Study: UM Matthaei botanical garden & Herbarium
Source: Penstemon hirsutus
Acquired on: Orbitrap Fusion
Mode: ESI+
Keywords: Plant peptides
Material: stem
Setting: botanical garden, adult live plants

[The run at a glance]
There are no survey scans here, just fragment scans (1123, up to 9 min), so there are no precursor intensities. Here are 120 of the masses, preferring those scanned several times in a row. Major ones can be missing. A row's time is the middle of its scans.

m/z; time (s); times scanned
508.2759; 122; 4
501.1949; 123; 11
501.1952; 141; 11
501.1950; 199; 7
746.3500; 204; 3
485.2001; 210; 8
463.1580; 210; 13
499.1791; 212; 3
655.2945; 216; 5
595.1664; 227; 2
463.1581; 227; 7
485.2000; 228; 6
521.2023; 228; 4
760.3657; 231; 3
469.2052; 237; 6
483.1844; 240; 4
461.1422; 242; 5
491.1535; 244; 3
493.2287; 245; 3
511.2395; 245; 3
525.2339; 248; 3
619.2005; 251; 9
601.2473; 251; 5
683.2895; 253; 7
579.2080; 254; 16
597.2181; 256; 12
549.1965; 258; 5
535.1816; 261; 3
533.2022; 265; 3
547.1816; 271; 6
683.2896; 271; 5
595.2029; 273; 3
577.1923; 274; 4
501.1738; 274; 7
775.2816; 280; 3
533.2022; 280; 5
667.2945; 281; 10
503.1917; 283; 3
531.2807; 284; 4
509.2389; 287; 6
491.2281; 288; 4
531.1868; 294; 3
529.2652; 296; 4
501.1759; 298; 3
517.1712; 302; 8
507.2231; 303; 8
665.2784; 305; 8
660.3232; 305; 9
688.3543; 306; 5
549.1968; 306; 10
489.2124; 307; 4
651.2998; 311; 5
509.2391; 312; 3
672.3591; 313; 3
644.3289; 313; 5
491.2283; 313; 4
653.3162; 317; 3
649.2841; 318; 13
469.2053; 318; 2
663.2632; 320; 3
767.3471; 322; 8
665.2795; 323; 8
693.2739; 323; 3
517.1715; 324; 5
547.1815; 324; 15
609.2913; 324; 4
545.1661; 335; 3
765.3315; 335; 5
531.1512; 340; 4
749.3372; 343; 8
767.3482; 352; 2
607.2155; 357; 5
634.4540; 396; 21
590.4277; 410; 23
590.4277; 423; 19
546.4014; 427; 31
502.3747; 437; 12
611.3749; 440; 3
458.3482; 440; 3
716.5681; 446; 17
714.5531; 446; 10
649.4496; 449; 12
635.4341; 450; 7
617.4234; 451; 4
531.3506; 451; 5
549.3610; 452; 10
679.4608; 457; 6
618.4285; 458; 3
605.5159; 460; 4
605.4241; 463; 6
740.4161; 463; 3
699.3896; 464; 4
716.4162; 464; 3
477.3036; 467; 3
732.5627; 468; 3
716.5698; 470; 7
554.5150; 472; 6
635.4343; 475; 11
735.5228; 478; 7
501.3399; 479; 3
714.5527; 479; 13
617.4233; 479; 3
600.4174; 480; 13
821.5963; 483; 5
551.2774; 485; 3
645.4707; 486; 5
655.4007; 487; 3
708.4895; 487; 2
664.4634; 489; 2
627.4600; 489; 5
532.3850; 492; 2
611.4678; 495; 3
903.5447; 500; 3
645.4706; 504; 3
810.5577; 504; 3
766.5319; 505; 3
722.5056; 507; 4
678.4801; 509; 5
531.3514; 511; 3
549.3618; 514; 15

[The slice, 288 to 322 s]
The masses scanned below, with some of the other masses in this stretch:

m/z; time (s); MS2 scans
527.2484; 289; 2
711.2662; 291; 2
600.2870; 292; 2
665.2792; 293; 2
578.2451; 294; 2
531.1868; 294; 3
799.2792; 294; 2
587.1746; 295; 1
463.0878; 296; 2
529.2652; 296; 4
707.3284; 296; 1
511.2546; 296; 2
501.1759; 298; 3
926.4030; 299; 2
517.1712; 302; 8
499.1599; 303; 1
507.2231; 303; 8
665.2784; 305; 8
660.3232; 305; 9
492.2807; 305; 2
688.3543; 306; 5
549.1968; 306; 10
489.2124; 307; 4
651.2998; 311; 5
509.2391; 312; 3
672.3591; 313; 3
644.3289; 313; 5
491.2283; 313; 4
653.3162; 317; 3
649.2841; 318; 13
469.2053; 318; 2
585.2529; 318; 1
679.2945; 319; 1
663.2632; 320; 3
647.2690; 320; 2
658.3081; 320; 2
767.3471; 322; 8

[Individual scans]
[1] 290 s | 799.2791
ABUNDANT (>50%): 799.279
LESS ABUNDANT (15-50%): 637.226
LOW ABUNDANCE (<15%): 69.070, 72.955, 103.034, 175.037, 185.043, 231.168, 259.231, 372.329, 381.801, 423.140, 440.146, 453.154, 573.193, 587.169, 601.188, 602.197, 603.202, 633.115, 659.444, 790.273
Ion C38H48NaO17+, likely [M+Na]+ of C38H48O17; structure open. Confidence 0.88. Class: Lignan glycosides. A better scan would help confirm this.
Fragment ions:
69.070 = C5H9+
175.037 = C8H8NaO3+
185.043 = C6H10NaO5+
573.193 = C27H34NaO12+
601.188 = C28H34NaO13+ (loss of C10H14O4)
637.226 = C32H38NaO12+ (loss of C6H10O5)
799.279 = precursor

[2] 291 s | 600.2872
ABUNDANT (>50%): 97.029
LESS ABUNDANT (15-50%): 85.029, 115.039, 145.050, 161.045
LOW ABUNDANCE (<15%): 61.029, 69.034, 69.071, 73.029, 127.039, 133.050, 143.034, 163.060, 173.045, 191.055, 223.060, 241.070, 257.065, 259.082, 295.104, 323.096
Ion C25H46NO15+, likely [M+NH4]+ of C25H42O15; structure open. Confidence 0.99.
Fragment ions:
69.034 = C4H5O+
69.071 = C5H9+
73.029 = C3H5O2+
85.029 = C4H5O2+
97.029 = C5H5O2+
115.039 = C5H7O3+
127.039 = C6H7O3+
133.050 = C5H9O4+
143.034 = C6H7O4+
145.050 = C6H9O4+
161.045 = C6H9O5+
163.060 = C6H11O5+
259.082 = C11H15O7+

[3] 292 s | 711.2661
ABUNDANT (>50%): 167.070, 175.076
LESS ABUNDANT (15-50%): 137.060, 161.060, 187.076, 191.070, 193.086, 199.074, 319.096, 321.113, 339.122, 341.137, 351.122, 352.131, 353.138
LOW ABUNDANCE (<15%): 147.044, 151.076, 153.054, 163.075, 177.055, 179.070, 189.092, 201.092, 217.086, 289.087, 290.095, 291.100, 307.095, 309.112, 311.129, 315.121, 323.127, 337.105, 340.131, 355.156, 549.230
Best ion formula, uncertain: C37H43O14+. Confidence 0.88.
Fragment ions:
137.060 = C8H9O2+
147.044 = C9H7O2+
151.076 = C9H11O2+
153.054 = C8H9O3+
161.060 = C10H9O2+
163.075 = C10H11O2+
167.070 = C9H11O3+
175.076 = C11H11O2+
177.055 = C10H9O3+
179.070 = C10H11O3+
187.076 = C12H11O2+
189.092 = C12H13O2+
191.070 = C11H11O3+
193.086 = C11H13O3+
201.092 = C13H13O2+
217.086 = C13H13O3+
289.087 = C19H13O3+
291.100 = C19H15O3+
307.095 = C19H15O4+
309.112 = C19H17O4+
311.129 = C19H19O4+
315.121 = C18H19O5+
319.096 = C20H15O4+
321.113 = C20H17O4+
323.127 = C20H19O4+
339.122 = C20H19O5+
340.131 = C20H20O5+•
341.137 = C20H21O5+
351.122 = C21H19O5+
352.131 = C21H20O5+•
353.138 = C21H21O5+
355.156 = C21H23O5+
549.230 = C35H33O6+

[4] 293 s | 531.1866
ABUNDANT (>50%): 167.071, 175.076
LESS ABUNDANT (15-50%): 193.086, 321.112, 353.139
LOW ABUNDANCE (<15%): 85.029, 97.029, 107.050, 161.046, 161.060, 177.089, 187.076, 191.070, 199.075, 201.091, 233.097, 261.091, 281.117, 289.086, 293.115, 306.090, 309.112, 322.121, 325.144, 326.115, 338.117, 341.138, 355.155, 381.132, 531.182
Best ion formula, uncertain: C27H31O11+. Confidence 0.90.
Fragment ions:
97.029 = C5H5O2+
107.050 = C7H7O+
161.060 = C10H9O2+
167.071 = C9H11O3+
175.076 = C11H11O2+
187.076 = C12H11O2+
191.070 = C11H11O3+
193.086 = C11H13O3+
199.075 = C13H11O2+
261.091 = C18H13O2+
289.086 = C19H13O3+
309.112 = C19H17O4+
321.112 = C20H17O4+
341.138 = C20H21O5+ (loss of C7H10O6)
353.139 = C21H21O5+ (loss of C6H10O6)
531.182 = precursor

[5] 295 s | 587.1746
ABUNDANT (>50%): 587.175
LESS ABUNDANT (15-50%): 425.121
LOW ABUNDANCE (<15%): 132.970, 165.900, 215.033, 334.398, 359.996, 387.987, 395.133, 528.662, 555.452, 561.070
Best ion formula, uncertain: C27H32NaO13+. Confidence 0.65.
Fragment ions:
215.033 = C12H7O4+
359.996 = C12H8O13+•
425.121 = C21H22NaO8+ (loss of C6H10O5)
587.175 = precursor

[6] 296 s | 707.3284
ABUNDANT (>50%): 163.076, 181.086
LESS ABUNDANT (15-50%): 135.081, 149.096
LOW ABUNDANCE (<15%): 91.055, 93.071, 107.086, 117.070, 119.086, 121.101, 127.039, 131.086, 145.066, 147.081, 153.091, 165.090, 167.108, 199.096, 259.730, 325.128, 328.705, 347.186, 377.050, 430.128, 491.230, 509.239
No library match. Candidate ion formulas, none certain: C36H51O14+ 0.62. Top candidate: [M+H]+ of C36H50O14. Assuming C36H51O14+: assigned ions: 509.239 C26H37O10+, 491.230 C26H35O9+, 377.050 C17H13O10+, 347.186 C20H27O5+, 325.128 C16H21O7+, 199.096 C10H15O4+, 181.086 C10H13O3+, 167.108 C10H15O2+, 165.090 C10H13O2+, 163.076 C10H11O2+, 153.091 C9H13O2+, 149.096 C10H13O+, 147.081 C10H11O+, 135.081 C9H11O+, 131.086 C10H11+, 127.039 C6H7O3+, 121.101 C9H13+, 119.086 C9H11+, 117.070 C9H9+, 107.086 C8H11+, 93.071 C7H9+, 91.055 C7H7+.

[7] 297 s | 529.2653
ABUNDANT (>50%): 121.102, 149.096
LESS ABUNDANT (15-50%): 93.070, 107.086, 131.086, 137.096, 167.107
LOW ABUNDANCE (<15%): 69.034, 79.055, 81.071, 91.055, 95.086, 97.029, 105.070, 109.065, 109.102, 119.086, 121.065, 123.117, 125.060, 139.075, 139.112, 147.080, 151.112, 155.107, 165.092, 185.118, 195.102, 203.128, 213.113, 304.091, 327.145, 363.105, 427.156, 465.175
Ion C26H41O11+, likely [M+H]+ of C26H40O11; structure open. Confidence 0.85.
Fragment ions:
79.055 = C6H7+
81.071 = C6H9+
91.055 = C7H7+
93.070 = C7H9+
95.086 = C7H11+
97.029 = C5H5O2+
107.086 = C8H11+
109.065 = C7H9O+
109.102 = C8H13+
119.086 = C9H11+
121.102 = C9H13+
123.117 = C9H15+
131.086 = C10H11+
137.096 = C9H13O+
139.075 = C8H11O2+
139.112 = C9H15O+
149.096 = C10H13O+
165.092 = C10H13O2+
167.107 = C10H15O2+
185.118 = C10H17O3+
195.102 = C11H15O3+

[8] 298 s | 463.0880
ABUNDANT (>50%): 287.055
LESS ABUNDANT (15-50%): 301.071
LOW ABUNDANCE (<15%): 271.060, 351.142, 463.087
Ion formula C21H19O12+; adduct and structure open. Confidence 0.94. Class: Flavonoids. A better scan would help confirm this.
Fragment ions:
287.055 = C15H11O6+ (loss of C6H8O6)
301.071 = C16H13O6+ (loss of C5H6O6)
463.087 = precursor
Candidates for C21H18O12 [M+H]+, with the chance of each:
13% Scutellarein-7-glucuronide, O=C(O)C1OC(Oc2cc3oc(-c4ccc(O)cc4)cc(=O)c3c(O)c2O)C(O)C(O)C1O
4% O=C(O)C1OC(Oc2cc(O)c3c(=O)cc(-c4cccc(O)c4O)oc3c2)C(O)C(O)C1O
3% O=C(O)C1OC(Oc2c(-c3ccc(O)c(O)c3)oc3cccc(O)c3c2=O)C(O)C(O)C1O
3% O=C(O)C1OC(OOc2cc3oc(-c4ccccc4)cc(=O)c3c(O)c2O)C(O)C(O)C1O
3% O=C(O)C1OC(O)(Oc2cc3oc(-c4ccccc4)cc(=O)c3c(O)c2O)C(O)C(O)C1O
74% not listed

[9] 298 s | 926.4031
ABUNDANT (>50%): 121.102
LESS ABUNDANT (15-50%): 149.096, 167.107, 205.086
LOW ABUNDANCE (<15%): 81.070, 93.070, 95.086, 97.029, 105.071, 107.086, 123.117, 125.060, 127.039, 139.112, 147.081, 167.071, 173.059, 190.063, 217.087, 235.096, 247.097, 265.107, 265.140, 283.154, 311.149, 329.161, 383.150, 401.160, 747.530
Best ion formula, uncertain: C44H64NO20+. Another ion of the same compound would help confirm this. Confidence 0.67.
Fragment ions:
121.102 = C9H13+
123.117 = C9H15+
139.112 = C9H15O+
149.096 = C10H13O+
167.071 = C9H11O3+
167.107 = C10H15O2+
173.059 = C11H9O2+
205.086 = C12H13O3+
217.087 = C13H13O3+
235.096 = C13H15O4+
265.107 = C14H17O5+
283.154 = C15H23O5+
311.149 = C16H23O6+
329.161 = C16H25O7+
383.150 = C22H23O6+
401.160 = C22H25O7+

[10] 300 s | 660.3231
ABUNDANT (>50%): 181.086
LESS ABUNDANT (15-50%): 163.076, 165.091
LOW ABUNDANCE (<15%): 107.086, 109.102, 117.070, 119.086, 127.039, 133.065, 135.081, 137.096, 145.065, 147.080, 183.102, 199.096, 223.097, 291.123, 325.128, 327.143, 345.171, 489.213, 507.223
Ion C31H50NO14+, likely [M+NH4]+ of C31H46O14; structure open. Another ion of the same compound would help confirm this. Confidence 0.86.
Fragment ions:
107.086 = C8H11+
117.070 = C9H9+
127.039 = C6H7O3+
133.065 = C9H9O+
135.081 = C9H11O+
137.096 = C9H13O+
163.076 = C10H11O2+
165.091 = C10H13O2+
181.086 = C10H13O3+
327.143 = C16H23O7+

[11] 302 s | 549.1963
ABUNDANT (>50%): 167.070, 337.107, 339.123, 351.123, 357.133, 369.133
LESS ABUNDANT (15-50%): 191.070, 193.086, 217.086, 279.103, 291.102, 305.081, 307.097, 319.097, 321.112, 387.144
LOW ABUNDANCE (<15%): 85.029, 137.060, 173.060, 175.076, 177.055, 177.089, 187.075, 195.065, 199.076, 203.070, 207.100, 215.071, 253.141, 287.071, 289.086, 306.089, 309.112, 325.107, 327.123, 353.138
Tentatively COc1cc(C2Oc3c(OC)cc(C=CC=O)cc3C2COC2OC(CO)C(O)C(O)C2O)cc(OC)c1O or a related isomer (C27H32O12, [M+H]+). Confidence 0.51. Class: 2-arylbenzofuran flavonoids.
Fragment ions:
85.029 = C4H5O2+
137.060 = C8H9O2+
167.070 = C9H11O3+
173.060 = C11H9O2+
175.076 = C11H11O2+
177.055 = C10H9O3+
187.075 = C12H11O2+
191.070 = C11H11O3+
193.086 = C11H13O3+
195.065 = C10H11O4+
199.076 = C13H11O2+
203.070 = C12H11O3+
215.071 = C13H11O3+
217.086 = C13H13O3+
279.103 = C18H15O3+
287.071 = C19H11O3+
289.086 = C19H13O3+
291.102 = C19H15O3+
307.097 = C19H15O4+
309.112 = C19H17O4+
321.112 = C20H17O4+
325.107 = C19H17O5+
327.123 = C19H19O5+
337.107 = C20H17O5+
339.123 = C20H19O5+
351.123 = C21H19O5+ (loss of C6H14O7)
353.138 = C21H21O5+ (loss of C6H12O7)
357.133 = C20H21O6+ (loss of C7H12O6)
369.133 = C21H21O6+ (loss of C6H12O6)
387.144 = C21H23O7+ (loss of C6H10O5)
Candidates for C27H32O12 [M+H]+, with the chance of each:
27% COc1cc(C2Oc3c(OC)cc(C=CC=O)cc3C2COC2OC(CO)C(O)C(O)C2O)cc(OC)c1O
73% not listed

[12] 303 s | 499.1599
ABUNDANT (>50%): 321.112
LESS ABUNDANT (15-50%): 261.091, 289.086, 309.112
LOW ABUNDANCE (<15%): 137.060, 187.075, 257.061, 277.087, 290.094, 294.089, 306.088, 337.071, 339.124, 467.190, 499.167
Ion formula C26H27O10+; adduct and structure open. Another ion of the same compound would help confirm this. Confidence 0.92.
Fragment ions:
261.091 = C18H13O2+
277.087 = C18H13O3+
289.086 = C19H13O3+
306.088 = C19H14O4+•
309.112 = C19H17O4+ (loss of C7H10O6)
321.112 = C20H17O4+ (loss of C6H10O6)

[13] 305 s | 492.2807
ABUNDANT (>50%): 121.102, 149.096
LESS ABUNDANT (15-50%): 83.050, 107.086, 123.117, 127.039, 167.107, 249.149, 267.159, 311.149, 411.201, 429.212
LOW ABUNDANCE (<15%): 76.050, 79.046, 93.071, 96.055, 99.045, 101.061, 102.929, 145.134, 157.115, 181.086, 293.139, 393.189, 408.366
Ion C23H42NO10+, likely [M+NH4]+ of C23H38O10; structure open. Confidence 0.97.
Fragment ions:
83.050 = C5H7O+
93.071 = C7H9+
99.045 = C5H7O2+
101.061 = C5H9O2+
107.086 = C8H11+
121.102 = C9H13+
123.117 = C9H15+
127.039 = C6H7O3+
149.096 = C10H13O+
167.107 = C10H15O2+
249.149 = C15H21O3+
267.159 = C15H23O4+
411.201 = C21H31O8+
429.212 = C21H33O9+

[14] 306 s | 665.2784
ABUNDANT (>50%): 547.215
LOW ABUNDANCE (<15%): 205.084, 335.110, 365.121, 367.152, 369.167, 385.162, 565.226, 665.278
Comes out with scan 10, and the two masses fit one molecule, C31H46O14, as [M+NH4]+ there and [M+Na]+ here. The ion is then C31H46NaO14+.
Fragment ions:
369.167 = C20H26NaO5+
385.162 = C20H26NaO6+
665.278 = precursor

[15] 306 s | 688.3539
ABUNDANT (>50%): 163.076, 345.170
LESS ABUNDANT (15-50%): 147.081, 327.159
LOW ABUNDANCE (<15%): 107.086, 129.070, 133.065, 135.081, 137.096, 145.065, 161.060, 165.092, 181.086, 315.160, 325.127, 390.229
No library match. Candidate ion formulas, none certain: C33H54NO14+ 0.64. Top candidate: [M+NH4]+ of C33H50O14. Assuming C33H54NO14+: fragment formulas: 390.229 C22H32NO5+, 345.170 C20H25O5+, 327.159 C20H23O4+, 165.092 C10H13O2+, 163.076 C10H11O2+, 147.081 C10H11O+, 145.065 C10H9O+, 135.081 C9H11O+, 129.070 C10H9+, 107.086 C8H11+.

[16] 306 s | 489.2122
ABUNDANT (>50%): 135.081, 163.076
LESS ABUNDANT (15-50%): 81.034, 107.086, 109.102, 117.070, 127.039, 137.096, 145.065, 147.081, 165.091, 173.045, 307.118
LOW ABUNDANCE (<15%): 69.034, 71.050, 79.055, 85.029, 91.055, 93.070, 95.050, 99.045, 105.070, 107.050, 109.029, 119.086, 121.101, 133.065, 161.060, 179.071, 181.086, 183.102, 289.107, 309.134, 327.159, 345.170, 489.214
Best ion formula, uncertain: C26H33O9+. Confidence 0.84.
Fragment ions:
69.034 = C4H5O+
71.050 = C4H7O+
79.055 = C6H7+
81.034 = C5H5O+
85.029 = C4H5O2+
91.055 = C7H7+
93.070 = C7H9+
95.050 = C6H7O+
99.045 = C5H7O2+
105.070 = C8H9+
107.050 = C7H7O+
107.086 = C8H11+
109.029 = C6H5O2+
109.102 = C8H13+
117.070 = C9H9+
119.086 = C9H11+
121.101 = C9H13+
127.039 = C6H7O3+
133.065 = C9H9O+
135.081 = C9H11O+
137.096 = C9H13O+
145.065 = C10H9O+
147.081 = C10H11O+
161.060 = C10H9O2+
163.076 = C10H11O2+
165.091 = C10H13O2+
173.045 = C7H9O5+
179.071 = C10H11O3+
181.086 = C10H13O3+
183.102 = C10H15O3+
289.107 = C16H17O5+
307.118 = C16H19O6+ (loss of C10H14O3)
309.134 = C16H21O6+ (loss of C10H12O3)
327.159 = C20H23O4+ (loss of C6H10O5)
345.170 = C20H25O5+ (loss of C6H8O4)
489.214 = precursor

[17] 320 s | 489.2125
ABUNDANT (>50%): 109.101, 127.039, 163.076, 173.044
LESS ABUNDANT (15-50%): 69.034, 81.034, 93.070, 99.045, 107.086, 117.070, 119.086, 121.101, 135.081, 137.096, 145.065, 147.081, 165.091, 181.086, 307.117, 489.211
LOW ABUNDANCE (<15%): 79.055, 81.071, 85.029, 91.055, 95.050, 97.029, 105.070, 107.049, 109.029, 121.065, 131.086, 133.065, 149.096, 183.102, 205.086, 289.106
Best ion formula, uncertain: C26H33O9+. Confidence 0.84.
Fragment ions:
69.034 = C4H5O+
79.055 = C6H7+
81.034 = C5H5O+
81.071 = C6H9+
85.029 = C4H5O2+
91.055 = C7H7+
93.070 = C7H9+
95.050 = C6H7O+
97.029 = C5H5O2+
99.045 = C5H7O2+
105.070 = C8H9+
107.049 = C7H7O+
107.086 = C8H11+
109.029 = C6H5O2+
109.101 = C8H13+
117.070 = C9H9+
119.086 = C9H11+
121.065 = C8H9O+
121.101 = C9H13+
127.039 = C6H7O3+
131.086 = C10H11+
133.065 = C9H9O+
135.081 = C9H11O+
137.096 = C9H13O+
145.065 = C10H9O+
147.081 = C10H11O+
149.096 = C10H13O+
163.076 = C10H11O2+
165.091 = C10H13O2+
173.044 = C7H9O5+
181.086 = C10H13O3+
183.102 = C10H15O3+
205.086 = C12H13O3+
289.106 = C16H17O5+
307.117 = C16H19O6+ (loss of C10H14O3)
489.211 = precursor

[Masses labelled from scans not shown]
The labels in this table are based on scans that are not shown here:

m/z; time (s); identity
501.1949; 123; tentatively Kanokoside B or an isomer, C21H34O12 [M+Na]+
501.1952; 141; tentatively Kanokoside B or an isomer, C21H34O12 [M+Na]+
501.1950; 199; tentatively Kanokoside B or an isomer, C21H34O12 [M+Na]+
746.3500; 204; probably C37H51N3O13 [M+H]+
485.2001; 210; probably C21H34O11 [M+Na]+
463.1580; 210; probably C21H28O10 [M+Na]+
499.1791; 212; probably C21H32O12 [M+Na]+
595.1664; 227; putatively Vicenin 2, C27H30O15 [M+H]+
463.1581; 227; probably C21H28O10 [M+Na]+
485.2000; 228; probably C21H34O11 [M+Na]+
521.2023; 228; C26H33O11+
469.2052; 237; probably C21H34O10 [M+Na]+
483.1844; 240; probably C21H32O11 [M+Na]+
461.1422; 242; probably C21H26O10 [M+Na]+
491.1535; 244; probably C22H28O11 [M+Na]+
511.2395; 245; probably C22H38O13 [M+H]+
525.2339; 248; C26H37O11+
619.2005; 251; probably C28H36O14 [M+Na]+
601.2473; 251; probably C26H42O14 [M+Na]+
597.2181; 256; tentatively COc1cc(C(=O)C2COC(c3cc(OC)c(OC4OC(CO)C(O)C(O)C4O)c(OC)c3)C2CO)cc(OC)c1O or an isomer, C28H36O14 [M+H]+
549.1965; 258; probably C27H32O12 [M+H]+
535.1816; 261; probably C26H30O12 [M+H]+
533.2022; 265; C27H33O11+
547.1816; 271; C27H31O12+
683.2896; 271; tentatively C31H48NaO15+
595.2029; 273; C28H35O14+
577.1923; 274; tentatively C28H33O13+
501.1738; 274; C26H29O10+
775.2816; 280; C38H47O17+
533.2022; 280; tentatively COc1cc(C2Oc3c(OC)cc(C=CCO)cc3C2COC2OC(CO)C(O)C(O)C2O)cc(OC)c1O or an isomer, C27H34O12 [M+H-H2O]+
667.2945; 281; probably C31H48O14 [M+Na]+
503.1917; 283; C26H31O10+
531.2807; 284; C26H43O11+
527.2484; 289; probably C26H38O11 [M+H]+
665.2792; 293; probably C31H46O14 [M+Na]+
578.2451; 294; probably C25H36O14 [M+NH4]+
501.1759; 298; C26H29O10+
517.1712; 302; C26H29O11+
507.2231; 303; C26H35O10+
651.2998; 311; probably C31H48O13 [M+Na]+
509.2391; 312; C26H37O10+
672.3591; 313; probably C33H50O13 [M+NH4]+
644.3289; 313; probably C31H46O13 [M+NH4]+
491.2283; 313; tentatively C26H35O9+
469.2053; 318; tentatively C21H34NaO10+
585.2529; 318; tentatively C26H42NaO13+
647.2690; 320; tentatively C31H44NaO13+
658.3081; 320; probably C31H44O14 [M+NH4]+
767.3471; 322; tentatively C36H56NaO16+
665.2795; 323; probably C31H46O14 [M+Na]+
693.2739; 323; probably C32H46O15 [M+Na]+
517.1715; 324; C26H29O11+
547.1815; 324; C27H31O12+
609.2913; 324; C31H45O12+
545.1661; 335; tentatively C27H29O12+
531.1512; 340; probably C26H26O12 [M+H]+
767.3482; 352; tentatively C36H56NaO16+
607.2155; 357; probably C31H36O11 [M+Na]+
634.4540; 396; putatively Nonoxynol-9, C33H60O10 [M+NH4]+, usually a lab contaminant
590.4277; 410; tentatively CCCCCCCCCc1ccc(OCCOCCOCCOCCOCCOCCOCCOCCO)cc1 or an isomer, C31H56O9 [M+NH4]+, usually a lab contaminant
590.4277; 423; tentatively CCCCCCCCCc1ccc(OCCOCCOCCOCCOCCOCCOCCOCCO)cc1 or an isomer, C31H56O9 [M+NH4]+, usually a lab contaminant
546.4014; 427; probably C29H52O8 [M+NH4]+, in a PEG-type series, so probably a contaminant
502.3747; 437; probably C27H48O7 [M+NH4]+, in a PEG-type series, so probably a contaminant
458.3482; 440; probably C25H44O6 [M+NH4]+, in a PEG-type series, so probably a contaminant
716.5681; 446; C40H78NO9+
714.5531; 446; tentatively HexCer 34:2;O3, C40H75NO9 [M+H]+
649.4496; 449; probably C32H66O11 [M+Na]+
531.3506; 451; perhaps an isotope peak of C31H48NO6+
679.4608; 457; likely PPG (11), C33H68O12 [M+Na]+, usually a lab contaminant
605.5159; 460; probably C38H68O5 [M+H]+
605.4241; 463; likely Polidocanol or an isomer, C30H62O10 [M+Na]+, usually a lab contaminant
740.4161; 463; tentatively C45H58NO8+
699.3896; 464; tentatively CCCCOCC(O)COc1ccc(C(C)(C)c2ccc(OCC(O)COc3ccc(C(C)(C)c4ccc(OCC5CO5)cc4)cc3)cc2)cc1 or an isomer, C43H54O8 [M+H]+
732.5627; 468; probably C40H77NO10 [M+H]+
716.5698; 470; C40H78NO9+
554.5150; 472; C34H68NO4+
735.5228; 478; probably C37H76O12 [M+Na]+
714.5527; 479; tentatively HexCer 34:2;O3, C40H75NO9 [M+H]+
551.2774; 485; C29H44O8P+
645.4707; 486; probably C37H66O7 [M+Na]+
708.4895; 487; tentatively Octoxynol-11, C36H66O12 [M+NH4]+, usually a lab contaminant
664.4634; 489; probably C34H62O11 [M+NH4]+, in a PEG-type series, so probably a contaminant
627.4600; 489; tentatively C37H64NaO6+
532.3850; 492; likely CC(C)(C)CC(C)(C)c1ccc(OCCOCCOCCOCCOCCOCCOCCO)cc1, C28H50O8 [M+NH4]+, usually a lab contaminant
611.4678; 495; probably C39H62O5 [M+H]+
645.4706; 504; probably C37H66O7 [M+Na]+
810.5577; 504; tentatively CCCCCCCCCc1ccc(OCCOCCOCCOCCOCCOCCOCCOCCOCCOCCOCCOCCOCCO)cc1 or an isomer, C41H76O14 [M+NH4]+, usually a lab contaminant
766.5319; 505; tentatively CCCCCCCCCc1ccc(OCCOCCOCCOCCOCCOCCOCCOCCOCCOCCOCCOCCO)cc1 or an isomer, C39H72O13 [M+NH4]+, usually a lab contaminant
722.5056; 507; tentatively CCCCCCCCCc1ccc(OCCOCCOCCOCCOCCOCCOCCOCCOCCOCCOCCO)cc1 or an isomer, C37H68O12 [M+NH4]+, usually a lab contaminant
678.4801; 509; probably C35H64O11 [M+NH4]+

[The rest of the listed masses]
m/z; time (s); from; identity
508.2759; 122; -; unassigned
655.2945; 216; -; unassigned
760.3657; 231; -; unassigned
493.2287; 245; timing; probably [M+H-H2O]+ of the molecule that gives 511.2395 (C22H38O13)
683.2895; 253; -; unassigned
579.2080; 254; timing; probably [M+H-H2O]+ of the molecule that gives 597.2181 (C28H36O14)
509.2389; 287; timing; probably [M+H-H2O]+ of the molecule that gives 527.2484 (C26H38O11)
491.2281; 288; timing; probably [M+H-2H2O]+ of the molecule that gives 527.2484 (C26H38O11)
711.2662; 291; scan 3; tentatively C37H43O14+
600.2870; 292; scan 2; probably C25H42O15 [M+NH4]+
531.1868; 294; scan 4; tentatively C27H31O11+
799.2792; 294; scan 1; probably C38H48O17 [M+Na]+
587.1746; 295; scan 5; tentatively C27H32NaO13+
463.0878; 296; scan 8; probably C21H19O12+
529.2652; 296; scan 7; probably C26H40O11 [M+H]+
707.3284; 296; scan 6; unassigned
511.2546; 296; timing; probably [M+H-H2O]+ of the molecule that gives 529.2652 (C26H40O11)
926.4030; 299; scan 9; tentatively C44H64NO20+
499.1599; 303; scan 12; probably C26H27O10+
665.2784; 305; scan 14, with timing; probably [M+Na]+ of the molecule that gives 660.3232 (C31H46O14)
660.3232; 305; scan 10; probably C31H46O14 [M+NH4]+
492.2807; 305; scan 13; probably C23H38O10 [M+NH4]+
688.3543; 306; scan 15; unassigned
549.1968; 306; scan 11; tentatively COc1cc(C2Oc3c(OC)cc(C=CC=O)cc3C2COC2OC(CO)C(O)C(O)C2O)cc(OC)c1O or an isomer, C27H32O12 [M+H]+
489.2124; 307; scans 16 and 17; tentatively C26H33O9+
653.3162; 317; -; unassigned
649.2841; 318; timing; probably [M+Na]+ of the molecule that gives 644.3289 (C31H46O13)
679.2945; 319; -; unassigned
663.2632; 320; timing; probably [M+Na]+ of the molecule that gives 658.3081 (C31H44O14)
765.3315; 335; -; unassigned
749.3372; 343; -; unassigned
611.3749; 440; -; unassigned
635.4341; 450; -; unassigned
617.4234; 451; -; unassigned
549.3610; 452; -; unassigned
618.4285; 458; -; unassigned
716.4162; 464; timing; probably [M+NH4]+ of the molecule that gives 699.3896 (C43H54O8)
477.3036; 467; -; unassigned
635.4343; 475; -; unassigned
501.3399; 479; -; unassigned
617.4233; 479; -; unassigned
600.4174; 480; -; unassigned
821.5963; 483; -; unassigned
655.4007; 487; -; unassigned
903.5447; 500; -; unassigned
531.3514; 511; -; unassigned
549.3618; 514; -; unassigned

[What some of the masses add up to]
- At 245 s, 2 masses probably come from one molecule, C22H38O13: 511.2395 [M+H]+ and 493.2287 [M+H-H2O]+.
- At 256 s, 2 masses probably come from one molecule, tentatively COc1cc(C(=O)C2COC(c3cc(OC)c(OC4OC(CO)C(O)C(O)C4O)c(OC)c3)C2CO)cc(OC)c1O or an isomer (C28H36O14): 597.2181 [M+H]+ and 579.2080 [M+H-H2O]+.
- At 289 s, 3 masses probably come from one molecule, C26H38O11: 527.2484 [M+H]+, 509.2389 [M+H-H2O]+ and 491.2281 [M+H-2H2O]+.
- At 296 s, 2 masses probably come from one molecule, C26H40O11: 529.2652 [M+H]+ and 511.2546 [M+H-H2O]+.
- At 305 s, 2 masses probably come from one molecule, C31H46O14: 660.3232 [M+NH4]+ and 665.2784 [M+Na]+.
- At 313 s, 2 masses probably come from one molecule, C31H46O13: 644.3289 [M+NH4]+ and 649.2841 [M+Na]+.
- At 320 s, 2 masses probably come from one molecule, C31H44O14: 658.3081 [M+NH4]+ and 663.2632 [M+Na]+.
- At 464 s, 2 masses probably come from one molecule, tentatively CCCCOCC(O)COc1ccc(C(C)(C)c2ccc(OCC(O)COc3ccc(C(C)(C)c4ccc(OCC5CO5)cc4)cc3)cc2)cc1 or an isomer (C43H54O8): 699.3896 [M+H]+ and 716.4162 [M+NH4]+.